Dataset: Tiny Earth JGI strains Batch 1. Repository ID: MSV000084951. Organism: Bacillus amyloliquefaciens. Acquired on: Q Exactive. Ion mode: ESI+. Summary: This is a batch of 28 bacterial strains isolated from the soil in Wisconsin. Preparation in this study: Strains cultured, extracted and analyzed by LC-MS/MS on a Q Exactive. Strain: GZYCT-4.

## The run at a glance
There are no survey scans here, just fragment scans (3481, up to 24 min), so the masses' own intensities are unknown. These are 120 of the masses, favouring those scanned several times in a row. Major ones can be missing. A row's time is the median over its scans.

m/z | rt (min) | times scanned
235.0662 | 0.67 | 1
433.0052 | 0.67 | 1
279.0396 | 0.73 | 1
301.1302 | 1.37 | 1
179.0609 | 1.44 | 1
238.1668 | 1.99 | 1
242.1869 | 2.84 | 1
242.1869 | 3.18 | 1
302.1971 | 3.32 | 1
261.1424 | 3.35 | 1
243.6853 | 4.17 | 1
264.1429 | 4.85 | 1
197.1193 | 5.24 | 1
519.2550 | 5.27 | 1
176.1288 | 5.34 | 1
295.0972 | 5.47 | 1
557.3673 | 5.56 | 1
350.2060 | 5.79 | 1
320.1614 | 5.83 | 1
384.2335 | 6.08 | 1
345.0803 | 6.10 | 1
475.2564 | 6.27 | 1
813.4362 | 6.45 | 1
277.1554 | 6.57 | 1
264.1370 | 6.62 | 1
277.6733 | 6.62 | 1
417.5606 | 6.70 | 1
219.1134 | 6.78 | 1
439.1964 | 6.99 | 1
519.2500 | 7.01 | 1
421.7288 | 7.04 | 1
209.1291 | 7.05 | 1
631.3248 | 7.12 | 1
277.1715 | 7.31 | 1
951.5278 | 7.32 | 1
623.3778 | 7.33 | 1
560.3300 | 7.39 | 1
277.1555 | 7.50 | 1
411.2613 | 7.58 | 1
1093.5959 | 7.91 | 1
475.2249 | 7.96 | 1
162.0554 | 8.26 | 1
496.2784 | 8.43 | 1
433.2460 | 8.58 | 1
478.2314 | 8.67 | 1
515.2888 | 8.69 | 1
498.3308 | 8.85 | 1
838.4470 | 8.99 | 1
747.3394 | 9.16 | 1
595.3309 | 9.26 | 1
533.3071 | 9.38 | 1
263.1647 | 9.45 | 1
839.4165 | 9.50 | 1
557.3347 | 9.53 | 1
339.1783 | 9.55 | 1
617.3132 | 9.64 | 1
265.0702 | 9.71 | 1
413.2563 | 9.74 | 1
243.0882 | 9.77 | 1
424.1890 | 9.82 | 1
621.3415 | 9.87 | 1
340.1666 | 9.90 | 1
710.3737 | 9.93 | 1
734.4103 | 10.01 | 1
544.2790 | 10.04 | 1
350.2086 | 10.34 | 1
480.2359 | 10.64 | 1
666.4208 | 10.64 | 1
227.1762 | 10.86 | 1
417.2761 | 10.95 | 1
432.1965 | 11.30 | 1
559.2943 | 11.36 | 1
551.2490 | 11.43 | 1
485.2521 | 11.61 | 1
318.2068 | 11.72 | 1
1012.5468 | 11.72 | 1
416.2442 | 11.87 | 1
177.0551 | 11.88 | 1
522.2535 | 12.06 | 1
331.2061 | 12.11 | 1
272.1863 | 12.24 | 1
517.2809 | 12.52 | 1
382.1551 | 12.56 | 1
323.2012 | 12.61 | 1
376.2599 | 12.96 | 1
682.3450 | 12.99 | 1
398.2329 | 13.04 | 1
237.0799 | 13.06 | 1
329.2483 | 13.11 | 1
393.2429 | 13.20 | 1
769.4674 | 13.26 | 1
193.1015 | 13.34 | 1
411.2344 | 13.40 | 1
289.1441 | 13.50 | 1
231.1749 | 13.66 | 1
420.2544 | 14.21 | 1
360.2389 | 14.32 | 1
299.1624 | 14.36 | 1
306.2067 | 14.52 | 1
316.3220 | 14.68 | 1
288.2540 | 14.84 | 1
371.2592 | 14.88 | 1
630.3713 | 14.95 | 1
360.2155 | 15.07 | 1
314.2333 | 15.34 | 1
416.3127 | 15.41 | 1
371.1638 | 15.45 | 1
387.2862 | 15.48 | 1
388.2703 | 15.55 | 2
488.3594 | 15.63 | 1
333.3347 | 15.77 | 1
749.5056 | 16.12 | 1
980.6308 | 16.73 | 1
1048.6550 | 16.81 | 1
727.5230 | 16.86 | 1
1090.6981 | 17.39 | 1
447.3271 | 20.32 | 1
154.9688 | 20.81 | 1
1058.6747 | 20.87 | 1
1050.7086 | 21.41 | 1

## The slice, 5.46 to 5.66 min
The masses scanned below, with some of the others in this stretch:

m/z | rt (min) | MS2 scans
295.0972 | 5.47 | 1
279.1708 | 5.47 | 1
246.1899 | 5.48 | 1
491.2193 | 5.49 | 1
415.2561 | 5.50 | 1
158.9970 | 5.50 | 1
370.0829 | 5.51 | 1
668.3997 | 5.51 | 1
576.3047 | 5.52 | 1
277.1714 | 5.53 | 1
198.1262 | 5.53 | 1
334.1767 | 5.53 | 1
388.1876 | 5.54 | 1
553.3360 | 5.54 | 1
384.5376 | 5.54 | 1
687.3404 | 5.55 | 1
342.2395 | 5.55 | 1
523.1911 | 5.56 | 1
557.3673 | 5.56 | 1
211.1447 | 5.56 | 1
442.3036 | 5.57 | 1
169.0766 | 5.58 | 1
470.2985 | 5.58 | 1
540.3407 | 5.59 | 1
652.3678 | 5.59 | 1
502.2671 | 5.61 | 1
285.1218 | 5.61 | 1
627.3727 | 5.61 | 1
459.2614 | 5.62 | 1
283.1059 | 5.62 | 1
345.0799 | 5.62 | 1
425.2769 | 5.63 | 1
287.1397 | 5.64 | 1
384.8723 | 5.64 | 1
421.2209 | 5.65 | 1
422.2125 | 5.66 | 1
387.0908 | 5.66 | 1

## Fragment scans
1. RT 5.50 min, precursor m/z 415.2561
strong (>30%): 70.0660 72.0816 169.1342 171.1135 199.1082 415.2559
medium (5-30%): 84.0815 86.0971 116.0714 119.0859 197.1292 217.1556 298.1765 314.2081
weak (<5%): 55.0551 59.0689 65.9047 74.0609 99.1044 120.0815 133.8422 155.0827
C19H35N4O6+; most likely C19H34N4O6 as [M+H]+. No structure assigned. Class: Polypeptides.
Peak formulas, by exact mass:
  70.0660 C4H8N+
  72.0816 C4H10N+
  84.0815 C5H10N+
  86.0971 C5H12N+
  116.0714 C5H10NO2+
  119.0859 C9H11+
  120.0815 C8H10N+
  155.0827 C7H11N2O2+
  169.1342 C9H17N2O+
  171.1135 C8H15N2O2+
  197.1292 C10H17N2O2+
  199.1082 C9H15N2O3+
  217.1556 C10H21N2O3+ (loss of C9H14N2O3)
  298.1765 C14H24N3O4+ (loss of C5H11NO2)
  314.2081 C15H28N3O4+ (loss of C4H7NO2)
  415.2559 C19H35N4O6+ precursor
Ranked candidates for C19H34N4O6 [M+H]+:
  CC(C)C(NC(=O)C(NC(=O)C1CCCN1C(=O)C(N)C(C)O)C(C)C)C(=O)O (in silico) (0.21)
  something else (0.79)

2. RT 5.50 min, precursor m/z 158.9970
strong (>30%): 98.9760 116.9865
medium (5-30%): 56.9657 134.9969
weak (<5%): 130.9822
Likely inorganic or metal-containing ion.

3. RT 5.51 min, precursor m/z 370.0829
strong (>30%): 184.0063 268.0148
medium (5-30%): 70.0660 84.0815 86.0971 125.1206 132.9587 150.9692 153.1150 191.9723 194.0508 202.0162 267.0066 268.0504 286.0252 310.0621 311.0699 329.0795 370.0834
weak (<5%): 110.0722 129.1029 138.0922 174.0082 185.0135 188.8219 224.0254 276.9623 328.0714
Reads as iron adduct ion (FeC14H22N2O6+).

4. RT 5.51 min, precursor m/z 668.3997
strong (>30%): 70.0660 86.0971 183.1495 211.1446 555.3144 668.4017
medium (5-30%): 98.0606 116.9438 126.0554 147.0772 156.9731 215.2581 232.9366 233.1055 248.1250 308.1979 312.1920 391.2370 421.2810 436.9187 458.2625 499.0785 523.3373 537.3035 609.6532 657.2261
Tentatively CCC(C)C(N)C(=O)N1CCCC1C(=O)N1CCCC1C(=O)NC(CC(C)C)C(=O)NC(C(=O)NC(CCC(N)=O)C(=O)O)C(C)O or a related isomer (C31H53N7O9, [M+H]+). Class: Polypeptides.
Peak formulas, by exact mass:
  70.0660 C4H8N+
  86.0971 C5H12N+
  98.0606 C5H8NO+
  126.0554 C6H8NO2+
  147.0772 C5H11N2O3+
  183.1495 C10H19N2O+
  211.1446 C11H19N2O2+
  248.1250 C9H18N3O5+
  308.1979 C16H26N3O3+
  421.2810 C21H41O8+
  458.2625 C20H36N5O7+
  523.3373 C23H47N4O9+ (loss of C8H7N3)
  555.3144 C25H43N6O8+ (loss of C6H11NO)
  668.4017 C31H54N7O9+ precursor
Ranked candidates for C31H53N7O9 [M+H]+:
  CCC(C)C(N)C(=O)N1CCCC1C(=O)N1CCCC1C(=O)NC(CC(C)C)C(=O)NC(C(=O)NC(CCC(N)=O)C(=O)O)C(C)O (0.19)
  something else (0.81)

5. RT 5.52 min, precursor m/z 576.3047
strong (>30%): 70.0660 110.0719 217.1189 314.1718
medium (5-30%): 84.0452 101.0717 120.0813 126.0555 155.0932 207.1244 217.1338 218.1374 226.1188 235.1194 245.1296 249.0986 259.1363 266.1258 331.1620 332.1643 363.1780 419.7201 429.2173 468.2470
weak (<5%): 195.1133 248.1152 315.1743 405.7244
C28H42N5O8+; most likely C28H41N5O8 as [M+H]+. No structure assigned.
Peak formulas, by exact mass:
  70.0660 C4H8N+
  84.0452 C4H6NO+
  101.0717 C4H9N2O+
  110.0719 C5H8N3+
  120.0813 C8H10N+
  126.0555 C6H8NO2+
  155.0932 C6H11N4O+
  195.1133 C10H15N2O2+
  217.1189 C9H17N2O4+
  217.1338 C13H17N2O+
  226.1188 C10H16N3O3+
  245.1296 C14H17N2O2+
  248.1152 C11H14N5O2+
  266.1258 C11H16N5O3+
  314.1718 C14H24N3O5+
  331.1620 C13H23N4O6+
  363.1780 C15H27N2O8+
  468.2470 C21H34N5O7+ (loss of C7H8O)

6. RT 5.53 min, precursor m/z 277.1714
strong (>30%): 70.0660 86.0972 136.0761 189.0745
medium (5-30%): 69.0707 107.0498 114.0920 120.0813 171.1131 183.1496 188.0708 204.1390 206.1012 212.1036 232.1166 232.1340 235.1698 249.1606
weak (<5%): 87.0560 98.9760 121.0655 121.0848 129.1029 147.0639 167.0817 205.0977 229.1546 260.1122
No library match. No confident formula. Fragments with one fitting formula: 171.1131 C8H15N2O2+, 120.0813 C8H10N+, 114.0920 C6H12NO+, 86.0972 C5H12N+. Commonly read as 86.0972 (leucine or isoleucine immonium), though other structures fit.

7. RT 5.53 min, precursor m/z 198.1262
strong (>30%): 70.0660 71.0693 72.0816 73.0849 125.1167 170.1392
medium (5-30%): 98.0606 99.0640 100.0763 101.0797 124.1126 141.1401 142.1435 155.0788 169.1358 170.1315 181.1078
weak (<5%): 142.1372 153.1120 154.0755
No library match. No confident formula. Losses from the precursor: CO to 170.1315. Fragments with one fitting formula: 124.1126 C8H14N+, 100.0763 C5H10NO+, 98.0606 C5H8NO+.

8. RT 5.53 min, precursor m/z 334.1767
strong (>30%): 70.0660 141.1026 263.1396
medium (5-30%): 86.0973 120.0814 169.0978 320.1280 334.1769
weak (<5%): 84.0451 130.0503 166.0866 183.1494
Likely Ala-Pro-Phe, CC(N)C(=O)N1CCCC1C(=O)NC(Cc1ccccc1)C(=O)O or a close isomer (C17H23N3O4, [M+H]+). Class: Polypeptides.
Peak formulas, by exact mass:
  70.0660 C4H8N+
  84.0451 C4H6NO+
  86.0973 C5H12N+
  120.0814 C8H10N+
  141.1026 C7H13N2O+ (loss of C10H11NO3)
  166.0866 C9H12NO2+ (loss of C8H12N2O2)
  169.0978 C8H13N2O2+ (loss of C9H11NO2)
  263.1396 C14H19N2O3+ (loss of C3H5NO)
  334.1769 C17H24N3O4+ precursor

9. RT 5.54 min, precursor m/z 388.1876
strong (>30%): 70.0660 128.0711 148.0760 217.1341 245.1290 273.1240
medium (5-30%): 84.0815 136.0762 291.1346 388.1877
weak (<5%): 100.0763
Best ion formula, uncertain: C20H26N3O5+. Class: Carboxylic acids and derivatives.
Peak formulas, by exact mass:
  70.0660 C4H8N+
  84.0815 C5H10N+
  128.0711 C6H10NO2+
  136.0762 C8H10NO+
  148.0760 C9H10NO+
  217.1341 C13H17N2O+ (loss of C7H9NO4)
  245.1290 C14H17N2O2+ (loss of C6H9NO3)
  273.1240 C15H17N2O3+ (loss of C5H9NO2)
  291.1346 C15H19N2O4+ (loss of C5H7NO)
  388.1877 C20H26N3O5+ precursor

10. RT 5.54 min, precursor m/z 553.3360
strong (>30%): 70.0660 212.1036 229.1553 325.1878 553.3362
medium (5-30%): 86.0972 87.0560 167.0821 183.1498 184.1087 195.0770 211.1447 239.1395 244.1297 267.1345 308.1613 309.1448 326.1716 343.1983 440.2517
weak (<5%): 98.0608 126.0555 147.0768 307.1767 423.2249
C26H45N6O7+; most likely C26H44N6O7 as [M+H]+. No structure assigned.
Peak formulas, by exact mass:
  70.0660 C4H8N+
  86.0972 C5H12N+
  87.0560 C3H7N2O+
  167.0821 C8H11N2O2+
  183.1498 C10H19N2O+
  184.1087 C8H14N3O2+
  195.0770 C9H11N2O3+
  211.1447 C11H19N2O2+
  212.1036 C9H14N3O3+
  229.1553 C11H21N2O3+
  239.1395 C12H19N2O3+
  244.1297 C10H18N3O4+
  267.1345 C13H19N2O4+
  308.1613 C15H22N3O4+
  325.1878 C15H25N4O4+
  326.1716 C15H24N3O5+
  343.1983 C15H27N4O5+
  440.2517 C20H34N5O6+ (loss of C6H11NO)
  553.3362 C26H45N6O7+ precursor

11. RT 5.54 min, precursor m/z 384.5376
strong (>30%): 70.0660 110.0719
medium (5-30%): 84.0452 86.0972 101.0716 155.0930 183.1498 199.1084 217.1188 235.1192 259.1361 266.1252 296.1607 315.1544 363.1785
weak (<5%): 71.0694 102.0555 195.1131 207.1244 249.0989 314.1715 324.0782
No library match. No confident formula. Fragments with one fitting formula: 155.0930 C6H11N4O+, 110.0719 C5H8N3+, 101.0716 C4H9N2O+, 86.0972 C5H12N+, 84.0452 C4H6NO+. Commonly read as 110.0719 (histidine immonium), though other structures fit.

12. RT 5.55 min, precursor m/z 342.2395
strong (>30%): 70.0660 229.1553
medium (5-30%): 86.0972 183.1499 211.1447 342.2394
C17H31N3O4, seen as [M+H]+. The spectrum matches diprotin A, CCC(C)C(N)C(=O)N1CCCC1C(=O)NC(C(=O)O)C(C)CC (MSI level 2). Regioisomers cannot be ruled out by MS2. (Carboxylic acids and derivatives).
Peak formulas, by exact mass:
  70.0660 C4H8N+
  86.0972 C5H12N+
  183.1499 C10H19N2O+ (loss of C7H13NO3)
  211.1447 C11H19N2O2+ (loss of C6H13NO2)
  229.1553 C11H21N2O3+ (loss of C6H11NO)
  342.2394 C17H32N3O4+ precursor

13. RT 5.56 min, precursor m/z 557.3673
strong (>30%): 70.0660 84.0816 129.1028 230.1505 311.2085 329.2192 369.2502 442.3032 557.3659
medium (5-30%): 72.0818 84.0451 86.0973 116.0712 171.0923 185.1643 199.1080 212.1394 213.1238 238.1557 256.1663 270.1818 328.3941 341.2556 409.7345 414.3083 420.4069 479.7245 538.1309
Tentatively CCC(C)C(NC(=O)C(NC(=O)C(CCCCN)NC(=O)C(N)C(C)O)C(C)C)C(=O)N1CCCC1C(=O)O or a related isomer (C26H48N6O7, [M+H]+).
Peak formulas, by exact mass:
  70.0660 C4H8N+
  72.0818 C4H10N+
  84.0451 C4H6NO+
  84.0816 C5H10N+
  86.0973 C5H12N+
  116.0712 C5H10NO2+
  129.1028 C6H13N2O+
  171.0923 C11H11N2+
  199.1080 C9H15N2O3+
  212.1394 C10H18N3O2+
  213.1238 C10H17N2O3+
  230.1505 C10H20N3O3+
  238.1557 C12H20N3O2+
  256.1663 C12H22N3O3+
  270.1818 C13H24N3O3+
  329.2192 C15H29N4O4+
  341.2556 C17H33N4O3+
  369.2502 C18H33N4O4+ (loss of C8H16N2O3)
  414.3083 C20H40N5O4+ (loss of C6H9NO3)
  442.3032 C21H40N5O5+ (loss of C5H9NO2)
  557.3659 C26H49N6O7+ precursor
Ranked candidates for C26H48N6O7 [M+H]+:
  CCC(C)C(NC(=O)C(NC(=O)C(CCCCN)NC(=O)C(N)C(C)O)C(C)C)C(=O)N1CCCC1C(=O)O (0.14)
  something else (0.86)

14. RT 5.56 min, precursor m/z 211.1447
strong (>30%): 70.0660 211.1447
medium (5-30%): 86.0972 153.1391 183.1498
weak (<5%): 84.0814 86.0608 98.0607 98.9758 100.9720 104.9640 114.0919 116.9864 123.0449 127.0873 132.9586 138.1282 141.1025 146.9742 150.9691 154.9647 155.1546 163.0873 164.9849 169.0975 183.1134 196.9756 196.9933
The ion is C11H19N2O2+. Class: Carboxylic acids and derivatives.
Peak formulas, by exact mass:
  70.0660 C4H8N+ (loss of C7H11NO2)
  86.0608 C4H8NO+ (loss of C7H11NO)
  86.0972 C5H12N+ (loss of C6H7NO2)
  98.0607 C5H8NO+ (loss of C6H11NO)
  114.0919 C6H12NO+ (loss of C5H7NO)
  138.1282 C9H16N+ (loss of C2H3NO2)
  141.1025 C7H13N2O+ (loss of C4H6O)
  153.1391 C9H17N2+ (loss of C2H2O2)
  155.1546 C9H19N2+ (loss of C2O2)
  183.1134 C9H15N2O2+ (loss of C2H4)
  183.1498 C10H19N2O+ (loss of CO)
  211.1447 C11H19N2O2+ precursor

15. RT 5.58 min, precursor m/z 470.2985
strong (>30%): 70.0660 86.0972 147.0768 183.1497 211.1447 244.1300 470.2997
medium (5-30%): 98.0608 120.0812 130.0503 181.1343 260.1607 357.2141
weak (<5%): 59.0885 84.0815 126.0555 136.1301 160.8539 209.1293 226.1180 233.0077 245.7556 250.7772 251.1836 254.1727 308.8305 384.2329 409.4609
C22H40N5O6+; most likely C22H39N5O6 as [M+H]+. No structure assigned. Class: Polypeptides.
Peak formulas, by exact mass:
  70.0660 C4H8N+
  84.0815 C5H10N+
  86.0972 C5H12N+
  98.0608 C5H8NO+
  120.0812 C8H10N+
  126.0555 C6H8NO2+
  130.0503 C5H8NO3+
  147.0768 C5H11N2O3+
  181.1343 C10H17N2O+
  183.1497 C10H19N2O+
  209.1293 C11H17N2O2+
  211.1447 C11H19N2O2+
  244.1300 C10H18N3O4+
  254.1727 C9H24N3O5+
  260.1607 C11H22N3O4+
  357.2141 C16H29N4O5+ (loss of C6H11NO)
  470.2997 C22H40N5O6+ precursor

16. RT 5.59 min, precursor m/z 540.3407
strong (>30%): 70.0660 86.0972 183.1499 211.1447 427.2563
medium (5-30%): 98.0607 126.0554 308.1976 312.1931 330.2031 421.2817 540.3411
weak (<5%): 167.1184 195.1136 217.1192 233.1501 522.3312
Tentatively CCC(C)C(N)C(=O)N1CCCC1C(=O)N1CCCC1C(=O)NC(CC(C)C)C(=O)NC(C(=O)O)C(C)O or a related isomer (C26H45N5O7, [M+H]+). Class: Polypeptides.
Peak formulas, by exact mass:
  70.0660 C4H8N+
  86.0972 C5H12N+
  98.0607 C5H8NO+
  126.0554 C6H8NO2+
  183.1499 C10H19N2O+
  211.1447 C11H19N2O2+
  308.1976 C16H26N3O3+
  312.1931 C15H26N3O4+
  330.2031 C15H28N3O5+
  421.2817 C22H37N4O4+ (loss of C4H9NO3)
  427.2563 C20H35N4O6+ (loss of C6H11NO)
  540.3411 C26H46N5O7+ precursor
Ranked candidates for C26H45N5O7 [M+H]+:
  CCC(C)C(N)C(=O)N1CCCC1C(=O)N1CCCC1C(=O)NC(CC(C)C)C(=O)NC(C(=O)O)C(C)O (0.28)
  CCC(C)C(N)C(=O)N1CCCC1C(=O)N1CCCC1C(=O)NC(C(=O)NC(C(=O)O)C(C)O)C(C)CC (in silico) (0.03)
  CC(C)CC(N)C(=O)N1CCCC1C(=O)N1CCCC1C(=O)NC(CC(C)C)C(=O)NC(C(=O)O)C(C)O (in silico) (0.03)
  something else (0.66)

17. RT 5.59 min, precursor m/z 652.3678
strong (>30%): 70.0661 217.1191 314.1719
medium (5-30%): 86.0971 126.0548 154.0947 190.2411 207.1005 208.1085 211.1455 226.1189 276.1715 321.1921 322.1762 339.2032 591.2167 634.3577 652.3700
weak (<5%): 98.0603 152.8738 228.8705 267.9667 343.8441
C30H50N7O9+; most likely C30H49N7O9 as [M+H]+. No structure assigned. Class: Polypeptides.
Peak formulas, by exact mass:
  70.0661 C4H8N+
  86.0971 C5H12N+
  98.0603 C5H8NO+
  126.0548 C6H8NO2+
  207.1005 C8H11N6O+
  208.1085 C10H14N3O2+
  211.1455 C11H19N2O2+
  217.1191 C9H17N2O4+
  226.1189 C10H16N3O3+
  276.1715 C15H22N3O2+
  314.1719 C14H24N3O5+
  321.1921 C15H29O7+
  634.3577 C30H48N7O8+ (loss of H2O)
  652.3700 C30H50N7O9+ precursor

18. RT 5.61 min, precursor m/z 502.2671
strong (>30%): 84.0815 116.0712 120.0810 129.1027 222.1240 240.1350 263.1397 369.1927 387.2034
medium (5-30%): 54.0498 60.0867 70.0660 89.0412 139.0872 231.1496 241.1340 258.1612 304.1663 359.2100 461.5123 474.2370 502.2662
C25H36N5O6+; most likely C25H35N5O6 as [M+H]+. No structure assigned.
Peak formulas, by exact mass:
  70.0660 C4H8N+
  84.0815 C5H10N+
  116.0712 C5H10NO2+
  120.0810 C8H10N+
  129.1027 C6H13N2O+
  139.0872 C7H11N2O+
  222.1240 C11H16N3O2+
  231.1496 C14H19N2O+
  240.1350 C11H18N3O3+
  241.1340 C15H17N2O+
  258.1612 C15H20N3O+
  263.1397 C14H19N2O3+
  304.1663 C16H22N3O3+ (loss of C9H14N2O3)
  359.2100 C19H27N4O3+ (loss of C6H9NO3)
  369.1927 C20H25N4O3+ (loss of C5H11NO3)
  387.2034 C20H27N4O4+ (loss of C5H9NO2)
  474.2370 C23H32N5O6+ (loss of C2H4)
  502.2662 C25H36N5O6+ precursor
Ranked candidates for C25H35N5O6 [M+H]+:
  NCCCCC(NC(=O)C1CCC(=O)N1)C(=O)NC(Cc1ccccc1)C(=O)N1CCCC1C(=O)O (in silico) (0.20)
  something else (0.80)

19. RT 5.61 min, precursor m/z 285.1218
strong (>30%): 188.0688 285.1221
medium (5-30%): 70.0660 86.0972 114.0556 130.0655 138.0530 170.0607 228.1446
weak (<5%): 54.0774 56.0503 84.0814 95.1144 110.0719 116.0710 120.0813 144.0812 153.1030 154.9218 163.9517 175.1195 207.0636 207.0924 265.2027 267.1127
C14H18N2NaO3+; most likely C14H18N2O3 as [M+Na]+. No structure assigned. Class: Carboxylic acids and derivatives.
Peak formulas, by exact mass:
  70.0660 C4H8N+
  86.0972 C5H12N+ (loss of C9H6NNaO3)
  114.0556 C5H8NO2+ (loss of C9H10NNaO)
  116.0710 C5H10NO2+ (loss of C9H8NNaO)
  130.0655 C9H8N+ (loss of C5H10NNaO3)
  138.0530 C5H9NNaO2+ (loss of C9H9NO)
  144.0812 C10H10N+ (loss of C4H8NNaO3)
  153.1030 C8H13N2O+ (loss of C6H5NaO2)
  170.0607 C11H8NO+
  188.0688 C9H11NNaO2+ (loss of C5H7NO)
  285.1221 C14H18N2NaO3+ precursor
Ranked candidates for C14H18N2O3 [M+Na]+:
  Prolylyphenylalanine, O=C(O)C(Cc1ccccc1)NC(=O)C1CCCN1 (0.10)
  something else (0.90)

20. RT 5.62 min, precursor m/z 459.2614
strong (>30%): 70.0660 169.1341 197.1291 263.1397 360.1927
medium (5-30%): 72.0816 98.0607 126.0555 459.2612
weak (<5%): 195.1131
C24H35N4O5+; most likely C24H34N4O5 as [M+H]+. No structure assigned. Class: Polypeptides.
Peak formulas, by exact mass:
  70.0660 C4H8N+
  72.0816 C4H10N+
  98.0607 C5H8NO+
  126.0555 C6H8NO2+
  169.1341 C9H17N2O+
  197.1291 C10H17N2O2+
  263.1397 C14H19N2O3+ (loss of C10H16N2O2)
  360.1927 C19H26N3O4+ (loss of C5H9NO)
  459.2612 C24H35N4O5+ precursor
Ranked candidates for C24H34N4O5 [M+H]+:
  CC(C)C(N)C(=O)N1CCCC1C(=O)N1CCCC1C(=O)NC(Cc1ccccc1)C(=O)O (in silico) (0.22)
  something else (0.78)

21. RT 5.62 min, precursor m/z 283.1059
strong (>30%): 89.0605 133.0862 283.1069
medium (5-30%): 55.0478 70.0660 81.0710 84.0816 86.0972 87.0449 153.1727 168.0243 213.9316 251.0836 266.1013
[M+Na]+ of C14H16N2O3: cyclo(tyrosyl-prolyl), O=C1NC(Cc2ccc(O)cc2)C(=O)N2CCCC12, or an isomer much like it. Class: Carboxylic acids and derivatives. This ion alone may not settle the call.
Peak formulas, by exact mass:
  70.0660 C4H8N+
  81.0710 C6H9+
  84.0816 C5H10N+ (loss of C9H6NNaO3)
  86.0972 C5H12N+ (loss of C9H4NNaO3)
  87.0449 C4H7O2+ (loss of C10H9N2NaO)
  283.1069 C14H16N2NaO3+ precursor

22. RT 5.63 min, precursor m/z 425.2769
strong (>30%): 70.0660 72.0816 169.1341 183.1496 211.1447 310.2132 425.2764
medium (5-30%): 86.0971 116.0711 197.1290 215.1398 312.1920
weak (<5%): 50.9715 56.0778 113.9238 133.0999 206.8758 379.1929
C21H37N4O5+; most likely C21H36N4O5 as [M+H]+. No structure assigned.
Peak formulas, by exact mass:
  70.0660 C4H8N+
  72.0816 C4H10N+
  86.0971 C5H12N+
  116.0711 C5H10NO2+
  169.1341 C9H17N2O+
  183.1496 C10H19N2O+
  197.1290 C10H17N2O2+
  211.1447 C11H19N2O2+
  215.1398 C10H19N2O3+
  310.2132 C16H28N3O3+ (loss of C5H9NO2)
  312.1920 C15H26N3O4+ (loss of C6H11NO)
  425.2764 C21H37N4O5+ precursor
Ranked candidates for C21H36N4O5 [M+H]+:
  CC(C)CC(N)C(=O)N1CCCC1C(=O)NC(C(=O)N1CCCC1C(=O)O)C(C)C (in silico) (0.11)
  CCC(C)C(N)C(=O)N1CCCC1C(=O)NC(C(=O)N1CCCC1C(=O)O)C(C)C (in silico) (0.03)
  something else (0.86)

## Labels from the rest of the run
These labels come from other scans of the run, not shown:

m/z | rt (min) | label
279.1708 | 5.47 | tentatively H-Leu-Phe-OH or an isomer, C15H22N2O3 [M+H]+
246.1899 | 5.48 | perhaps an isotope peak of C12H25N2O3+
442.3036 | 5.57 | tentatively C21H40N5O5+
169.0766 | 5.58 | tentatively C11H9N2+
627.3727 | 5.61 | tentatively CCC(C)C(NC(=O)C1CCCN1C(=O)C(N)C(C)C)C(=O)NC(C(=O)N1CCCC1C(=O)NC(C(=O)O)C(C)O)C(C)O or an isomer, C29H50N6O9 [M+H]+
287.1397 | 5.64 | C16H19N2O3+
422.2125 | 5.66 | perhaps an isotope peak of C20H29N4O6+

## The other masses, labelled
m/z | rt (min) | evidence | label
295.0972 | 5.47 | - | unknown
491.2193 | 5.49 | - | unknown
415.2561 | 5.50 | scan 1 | probably C19H34N4O6 [M+H]+
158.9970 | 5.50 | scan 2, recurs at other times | probably an inorganic or metal-containing ion (perhaps background, or a peak's tail)
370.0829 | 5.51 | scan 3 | probably an iron adduct ion
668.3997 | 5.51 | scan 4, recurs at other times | tentatively CCC(C)C(N)C(=O)N1CCCC1C(=O)N1CCCC1C(=O)NC(CC(C)C)C(=O)NC(C(=O)NC(CCC(N)=O)C(=O)O)C(C)O or an isomer, C31H53N7O9 [M+H]+ (perhaps background, or a peak's tail)
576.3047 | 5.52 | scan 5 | probably C28H41N5O8 [M+H]+
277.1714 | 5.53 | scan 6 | unknown
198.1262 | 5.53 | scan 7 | unknown
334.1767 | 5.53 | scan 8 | likely Ala-Pro-Phe or an isomer, C17H23N3O4 [M+H]+
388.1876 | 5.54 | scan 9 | tentatively C20H26N3O5+
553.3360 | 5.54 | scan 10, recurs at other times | probably C26H44N6O7 [M+H]+ (perhaps background, or a peak's tail)
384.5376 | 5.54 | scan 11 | unknown
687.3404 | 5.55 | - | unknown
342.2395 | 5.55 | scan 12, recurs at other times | putatively diprotin A or an isomer, C17H31N3O4 [M+H]+ (perhaps background, or a peak's tail)
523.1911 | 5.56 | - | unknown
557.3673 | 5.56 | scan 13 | tentatively CCC(C)C(NC(=O)C(NC(=O)C(CCCCN)NC(=O)C(N)C(C)O)C(C)C)C(=O)N1CCCC1C(=O)O or an isomer, C26H48N6O7 [M+H]+
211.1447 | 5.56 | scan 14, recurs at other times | C11H19N2O2+ (perhaps background, or a peak's tail)
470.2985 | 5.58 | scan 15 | probably C22H39N5O6 [M+H]+
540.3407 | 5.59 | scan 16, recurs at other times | tentatively CCC(C)C(N)C(=O)N1CCCC1C(=O)N1CCCC1C(=O)NC(CC(C)C)C(=O)NC(C(=O)O)C(C)O or an isomer, C26H45N5O7 [M+H]+ (perhaps background, or a peak's tail)
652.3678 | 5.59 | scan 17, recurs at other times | probably C30H49N7O9 [M+H]+ (perhaps background, or a peak's tail)
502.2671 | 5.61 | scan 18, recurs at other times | probably C25H35N5O6 [M+H]+ (perhaps background, or a peak's tail)
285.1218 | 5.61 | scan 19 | probably C14H18N2O3 [M+Na]+
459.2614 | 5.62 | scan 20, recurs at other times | probably C24H34N4O5 [M+H]+ (perhaps background, or a peak's tail)
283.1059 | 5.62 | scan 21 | likely cyclo(tyrosyl-prolyl) or an isomer, C14H16N2O3 [M+Na]+
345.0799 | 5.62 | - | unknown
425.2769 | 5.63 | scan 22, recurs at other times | probably C21H36N4O5 [M+H]+ (perhaps background, or a peak's tail)
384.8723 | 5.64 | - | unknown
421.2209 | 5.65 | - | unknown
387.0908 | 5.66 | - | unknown